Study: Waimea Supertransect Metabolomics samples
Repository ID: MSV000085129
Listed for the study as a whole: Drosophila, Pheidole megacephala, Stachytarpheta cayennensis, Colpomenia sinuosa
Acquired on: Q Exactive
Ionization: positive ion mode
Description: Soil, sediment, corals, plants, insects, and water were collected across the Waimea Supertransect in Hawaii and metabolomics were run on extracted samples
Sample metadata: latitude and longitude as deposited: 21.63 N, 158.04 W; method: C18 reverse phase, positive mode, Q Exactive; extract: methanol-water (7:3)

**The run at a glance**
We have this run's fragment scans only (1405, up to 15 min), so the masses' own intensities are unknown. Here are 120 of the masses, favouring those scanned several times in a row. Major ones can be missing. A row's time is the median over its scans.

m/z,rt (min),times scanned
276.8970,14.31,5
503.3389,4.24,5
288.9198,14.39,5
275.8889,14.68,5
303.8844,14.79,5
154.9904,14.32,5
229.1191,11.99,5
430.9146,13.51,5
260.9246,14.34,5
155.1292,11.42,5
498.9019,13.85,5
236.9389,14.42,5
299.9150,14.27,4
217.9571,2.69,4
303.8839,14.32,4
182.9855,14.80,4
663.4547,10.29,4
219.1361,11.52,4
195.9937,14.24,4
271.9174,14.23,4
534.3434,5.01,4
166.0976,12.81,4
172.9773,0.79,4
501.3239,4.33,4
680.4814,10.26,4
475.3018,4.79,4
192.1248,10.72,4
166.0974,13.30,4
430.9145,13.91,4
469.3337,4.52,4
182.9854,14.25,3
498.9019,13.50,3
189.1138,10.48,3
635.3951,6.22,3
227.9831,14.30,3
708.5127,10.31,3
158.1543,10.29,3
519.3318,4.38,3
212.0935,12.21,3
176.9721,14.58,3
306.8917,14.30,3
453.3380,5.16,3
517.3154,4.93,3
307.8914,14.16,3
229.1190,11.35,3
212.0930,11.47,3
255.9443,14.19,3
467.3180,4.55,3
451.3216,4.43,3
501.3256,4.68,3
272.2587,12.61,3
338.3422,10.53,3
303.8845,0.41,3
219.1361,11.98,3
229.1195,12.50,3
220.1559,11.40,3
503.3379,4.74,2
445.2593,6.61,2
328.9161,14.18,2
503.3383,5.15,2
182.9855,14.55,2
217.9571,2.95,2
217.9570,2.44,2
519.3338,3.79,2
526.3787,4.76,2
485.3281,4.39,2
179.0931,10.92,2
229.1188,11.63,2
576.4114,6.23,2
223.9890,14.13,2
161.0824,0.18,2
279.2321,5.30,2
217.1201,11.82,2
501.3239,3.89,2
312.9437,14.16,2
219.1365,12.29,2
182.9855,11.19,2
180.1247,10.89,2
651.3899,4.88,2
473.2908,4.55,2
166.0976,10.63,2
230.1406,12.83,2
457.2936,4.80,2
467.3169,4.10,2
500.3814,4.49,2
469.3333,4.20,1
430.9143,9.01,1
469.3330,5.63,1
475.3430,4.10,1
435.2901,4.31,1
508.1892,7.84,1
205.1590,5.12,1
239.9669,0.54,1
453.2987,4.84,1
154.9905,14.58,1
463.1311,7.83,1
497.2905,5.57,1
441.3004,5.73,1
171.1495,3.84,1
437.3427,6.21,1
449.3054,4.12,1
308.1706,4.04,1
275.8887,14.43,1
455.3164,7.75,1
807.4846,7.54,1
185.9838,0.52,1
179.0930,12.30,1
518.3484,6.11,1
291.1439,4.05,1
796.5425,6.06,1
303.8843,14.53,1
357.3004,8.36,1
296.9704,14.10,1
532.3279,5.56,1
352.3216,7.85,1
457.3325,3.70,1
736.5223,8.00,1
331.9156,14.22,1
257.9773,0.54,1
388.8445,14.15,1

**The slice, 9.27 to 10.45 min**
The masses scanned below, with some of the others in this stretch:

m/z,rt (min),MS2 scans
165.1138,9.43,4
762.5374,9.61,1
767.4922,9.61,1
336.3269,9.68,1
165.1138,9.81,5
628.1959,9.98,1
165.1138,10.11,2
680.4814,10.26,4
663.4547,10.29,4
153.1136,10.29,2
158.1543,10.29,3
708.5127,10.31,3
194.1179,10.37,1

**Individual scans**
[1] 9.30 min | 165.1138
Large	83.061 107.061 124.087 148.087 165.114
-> Ion formula C8H13N4+; adduct and structure open. (p = 1.00).
Assigned peaks: 83.061 C4H7N2+ (loss of C4H6N2) | 107.061 C6H7N2+ (loss of C2H6N2) | 124.087 C6H10N3+ (loss of C2H3N) | 148.087 C8H10N3+ (loss of NH3) | 165.114 C8H13N4+ (precursor)

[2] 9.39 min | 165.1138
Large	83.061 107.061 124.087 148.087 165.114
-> Ion formula C8H13N4+; adduct and structure open. (p = 1.00).
Assigned peaks: 83.061 C4H7N2+ (loss of C4H6N2) | 107.061 C6H7N2+ (loss of C2H6N2) | 124.087 C6H10N3+ (loss of C2H3N) | 148.087 C8H10N3+ (loss of NH3) | 165.114 C8H13N4+ (precursor)

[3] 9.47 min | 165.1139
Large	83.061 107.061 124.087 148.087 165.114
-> Ion formula C8H13N4+; adduct and structure open. (p = 1.00).
Assigned peaks: 83.061 C4H7N2+ (loss of C4H6N2) | 107.061 C6H7N2+ (loss of C2H6N2) | 124.087 C6H10N3+ (loss of C2H3N) | 148.087 C8H10N3+ (loss of NH3) | 165.114 C8H13N4+ (precursor)

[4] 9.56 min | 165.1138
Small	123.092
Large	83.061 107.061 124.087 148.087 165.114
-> Ion formula C8H13N4+; adduct and structure open. (p = 1.00).
Assigned peaks: 83.061 C4H7N2+ (loss of C4H6N2) | 107.061 C6H7N2+ (loss of C2H6N2) | 123.092 C7H11N2+ (loss of CH2N2) | 124.087 C6H10N3+ (loss of C2H3N) | 148.087 C8H10N3+ (loss of NH3) | 165.114 C8H13N4+ (precursor)

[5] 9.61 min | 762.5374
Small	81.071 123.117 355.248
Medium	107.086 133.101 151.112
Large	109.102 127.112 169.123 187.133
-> Small ions: 151.112 C10H15O+, 133.101 C10H13+, 127.112 C8H15O+, 123.117 C9H15+, 109.102 C8H13+, 107.086 C8H11+.

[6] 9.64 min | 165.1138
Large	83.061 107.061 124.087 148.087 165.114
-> Ion formula C8H13N4+; adduct and structure open. (p = 1.00).
Assigned peaks: 83.061 C4H7N2+ (loss of C4H6N2) | 107.061 C6H7N2+ (loss of C2H6N2) | 124.087 C6H10N3+ (loss of C2H3N) | 148.087 C8H10N3+ (loss of NH3) | 165.114 C8H13N4+ (precursor)

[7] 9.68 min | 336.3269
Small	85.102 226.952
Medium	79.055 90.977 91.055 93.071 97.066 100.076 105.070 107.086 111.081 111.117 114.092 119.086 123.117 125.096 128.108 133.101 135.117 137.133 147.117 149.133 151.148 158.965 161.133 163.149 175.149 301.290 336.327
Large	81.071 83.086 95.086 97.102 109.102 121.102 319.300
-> Likely formula C22H41NO ([M+H]+, ion C22H42NO+). (p = 0.94).
Assigned peaks: 79.055 C6H7+ | 81.071 C6H9+ | 83.086 C6H11+ | 85.102 C6H13+ | 91.055 C7H7+ | 93.071 C7H9+ | 95.086 C7H11+ | 97.066 C6H9O+ | 97.102 C7H13+ | 100.076 C5H10NO+ | 105.070 C8H9+ | 107.086 C8H11+ | 109.102 C8H13+ | 111.081 C7H11O+ | 111.117 C8H15+ | 114.092 C6H12NO+ | 119.086 C9H11+ | 121.102 C9H13+ | 123.117 C9H15+ | 125.096 C8H13O+ | 128.108 C7H14NO+ | 133.101 C10H13+ | 135.117 C10H15+ | 137.133 C10H17+ (loss of C12H25NO) | 147.117 C11H15+ | 149.133 C11H17+ (loss of C11H25NO) | 151.148 C11H19+ (loss of C11H23NO) | 161.133 C12H17+ | 163.149 C12H19+ (loss of C10H23NO) | 175.149 C13H19+ | 301.290 C22H37+ (loss of H2O + NH3) | 319.300 C22H39O+ (loss of NH3) | 336.327 C22H42NO+ (precursor)

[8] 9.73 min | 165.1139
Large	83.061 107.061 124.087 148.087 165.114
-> Ion formula C8H13N4+; adduct and structure open. (p = 1.00).
Assigned peaks: 83.061 C4H7N2+ (loss of C4H6N2) | 107.061 C6H7N2+ (loss of C2H6N2) | 124.087 C6H10N3+ (loss of C2H3N) | 148.087 C8H10N3+ (loss of NH3) | 165.114 C8H13N4+ (precursor)

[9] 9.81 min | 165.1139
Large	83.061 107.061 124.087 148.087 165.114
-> Ion formula C8H13N4+; adduct and structure open. (p = 1.00).
Assigned peaks: 83.061 C4H7N2+ (loss of C4H6N2) | 107.061 C6H7N2+ (loss of C2H6N2) | 124.087 C6H10N3+ (loss of C2H3N) | 148.087 C8H10N3+ (loss of NH3) | 165.114 C8H13N4+ (precursor)

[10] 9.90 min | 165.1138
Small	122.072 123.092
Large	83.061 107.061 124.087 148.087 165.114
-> Ion formula C8H13N4+; adduct and structure open. (p = 1.00).
Assigned peaks: 83.061 C4H7N2+ (loss of C4H6N2) | 107.061 C6H7N2+ (loss of C2H6N2) | 122.072 C6H8N3+ (loss of C2H5N) | 123.092 C7H11N2+ (loss of CH2N2) | 124.087 C6H10N3+ (loss of C2H3N) | 148.087 C8H10N3+ (loss of NH3) | 165.114 C8H13N4+ (precursor)

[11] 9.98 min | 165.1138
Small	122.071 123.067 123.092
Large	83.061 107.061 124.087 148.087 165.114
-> Ion formula C8H13N4+; adduct and structure open. (p = 1.00).
Assigned peaks: 83.061 C4H7N2+ (loss of C4H6N2) | 107.061 C6H7N2+ (loss of C2H6N2) | 122.071 C6H8N3+ (loss of C2H5N) | 123.067 C5H7N4+ (loss of C3H6) | 123.092 C7H11N2+ (loss of CH2N2) | 124.087 C6H10N3+ (loss of C2H3N) | 148.087 C8H10N3+ (loss of NH3) | 165.114 C8H13N4+ (precursor)

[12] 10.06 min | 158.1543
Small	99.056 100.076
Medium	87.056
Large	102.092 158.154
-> Likely formula C9H19NO ([M+H]+, ion C9H20NO+). (p = 0.96).
Assigned peaks: 100.076 C5H10NO+ (loss of C4H10) | 102.092 C5H12NO+ (loss of C4H8) | 158.154 C9H20NO+ (precursor)

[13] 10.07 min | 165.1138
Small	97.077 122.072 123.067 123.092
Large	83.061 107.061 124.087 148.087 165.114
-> Ion formula C8H13N4+; adduct and structure open. (p = 1.00).
Assigned peaks: 83.061 C4H7N2+ (loss of C4H6N2) | 97.077 C5H9N2+ (loss of C3H4N2) | 107.061 C6H7N2+ (loss of C2H6N2) | 122.072 C6H8N3+ (loss of C2H5N) | 123.067 C5H7N4+ (loss of C3H6) | 123.092 C7H11N2+ (loss of CH2N2) | 124.087 C6H10N3+ (loss of C2H3N) | 148.087 C8H10N3+ (loss of NH3) | 165.114 C8H13N4+ (precursor)

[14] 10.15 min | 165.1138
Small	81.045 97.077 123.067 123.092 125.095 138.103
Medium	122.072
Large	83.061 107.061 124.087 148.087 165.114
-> Ion formula C8H13N4+; adduct and structure open. (p = 1.00).
Assigned peaks: 81.045 C4H5N2+ (loss of C4H8N2) | 83.061 C4H7N2+ (loss of C4H6N2) | 97.077 C5H9N2+ (loss of C3H4N2) | 107.061 C6H7N2+ (loss of C2H6N2) | 122.072 C6H8N3+ (loss of C2H5N) | 123.067 C5H7N4+ (loss of C3H6) | 123.092 C7H11N2+ (loss of CH2N2) | 124.087 C6H10N3+ (loss of C2H3N) | 138.103 C7H12N3+ (loss of HCN) | 148.087 C8H10N3+ (loss of NH3) | 165.114 C8H13N4+ (precursor)

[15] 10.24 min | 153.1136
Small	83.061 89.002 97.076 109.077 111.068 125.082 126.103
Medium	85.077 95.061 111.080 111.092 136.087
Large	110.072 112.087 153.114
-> Ion formula C7H13N4+; adduct and structure open. (p = 1.00).
Assigned peaks: 83.061 C4H7N2+ (loss of C3H6N2) | 85.077 C4H9N2+ (loss of C3H4N2) | 95.061 C5H7N2+ (loss of C2H6N2) | 97.076 C5H9N2+ (loss of C2H4N2) | 109.077 C6H9N2+ (loss of CH4N2) | 110.072 C5H8N3+ (loss of C2H5N) | 111.068 C4H7N4+ (loss of C3H6) | 111.092 C6H11N2+ (loss of CH2N2) | 112.087 C5H10N3+ (loss of C2H3N) | 125.082 C5H9N4+ (loss of C2H4) | 126.103 C6H12N3+ (loss of HCN) | 136.087 C7H10N3+ (loss of NH3) | 153.114 C7H13N4+ (precursor)

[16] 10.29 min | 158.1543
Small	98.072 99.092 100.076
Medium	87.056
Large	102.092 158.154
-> Likely formula C9H19NO ([M+H]+, ion C9H20NO+). (p = 0.96).
Assigned peaks: 100.076 C5H10NO+ (loss of C4H10) | 102.092 C5H12NO+ (loss of C4H8) | 158.154 C9H20NO+ (precursor)

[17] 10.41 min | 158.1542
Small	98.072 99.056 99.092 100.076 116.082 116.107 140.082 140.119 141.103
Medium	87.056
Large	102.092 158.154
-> Likely formula C9H19NO ([M+H]+, ion C9H20NO+). (p = 0.96).
Assigned peaks: 100.076 C5H10NO+ (loss of C4H10) | 102.092 C5H12NO+ (loss of C4H8) | 116.107 C6H14NO+ (loss of C3H6) | 158.154 C9H20NO+ (precursor)

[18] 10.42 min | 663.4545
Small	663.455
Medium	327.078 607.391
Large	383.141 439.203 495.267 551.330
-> Tris(2,4-di-tert-butylphenyl)phosphate, C42H63O4P, [M+H]+, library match (level 2). SMILES CC(C)(C)c1ccc(OP(=O)(Oc2ccc(C(C)(C)C)cc2C(C)(C)C)Oc2ccc(C(C)(C)C)cc2C(C)(C)C)c(C(C)(C)C)c1.
Assigned peaks: 383.141 C22H24O4P+ | 495.267 C30H40O4P+ (loss of C12H24) | 551.330 C34H48O4P+ (loss of C8H16) | 607.391 C38H56O4P+ (loss of C4H8) | 663.455 C42H64O4P+ (precursor)

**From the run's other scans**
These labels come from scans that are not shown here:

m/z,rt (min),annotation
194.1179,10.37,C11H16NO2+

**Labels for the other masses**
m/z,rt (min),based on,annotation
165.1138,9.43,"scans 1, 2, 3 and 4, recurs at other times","C8H13N4+ (perhaps background, or a peak's tail)"
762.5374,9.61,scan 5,unlabelled
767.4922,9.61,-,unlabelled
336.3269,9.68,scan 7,probably C22H41NO [M+H]+
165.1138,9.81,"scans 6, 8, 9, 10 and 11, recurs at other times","C8H13N4+ (perhaps background, or a peak's tail)"
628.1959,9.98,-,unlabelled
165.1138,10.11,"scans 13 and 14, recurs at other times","C8H13N4+ (perhaps background, or a peak's tail)"
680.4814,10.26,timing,"probably [M+NH4]+ of the molecule that gives 663.4547 (putatively Tris(2,4-di-tert-butylphenyl)phosphate), usually a lab contaminant"
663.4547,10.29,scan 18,"putatively Tris(2,4-di-tert-butylphenyl)phosphate, C42H63O4P [M+H]+, usually a lab contaminant"
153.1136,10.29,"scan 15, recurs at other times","C7H13N4+ (perhaps background, or a peak's tail)"
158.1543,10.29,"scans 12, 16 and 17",probably C9H19NO [M+H]+
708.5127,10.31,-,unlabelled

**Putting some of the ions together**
- At 10.29 min, 2 masses probably come from one molecule, putatively Tris(2,4-di-tert-butylphenyl)phosphate (C42H63O4P), usually a lab contaminant: 663.4547 [M+H]+ and 680.4814 [M+NH4]+.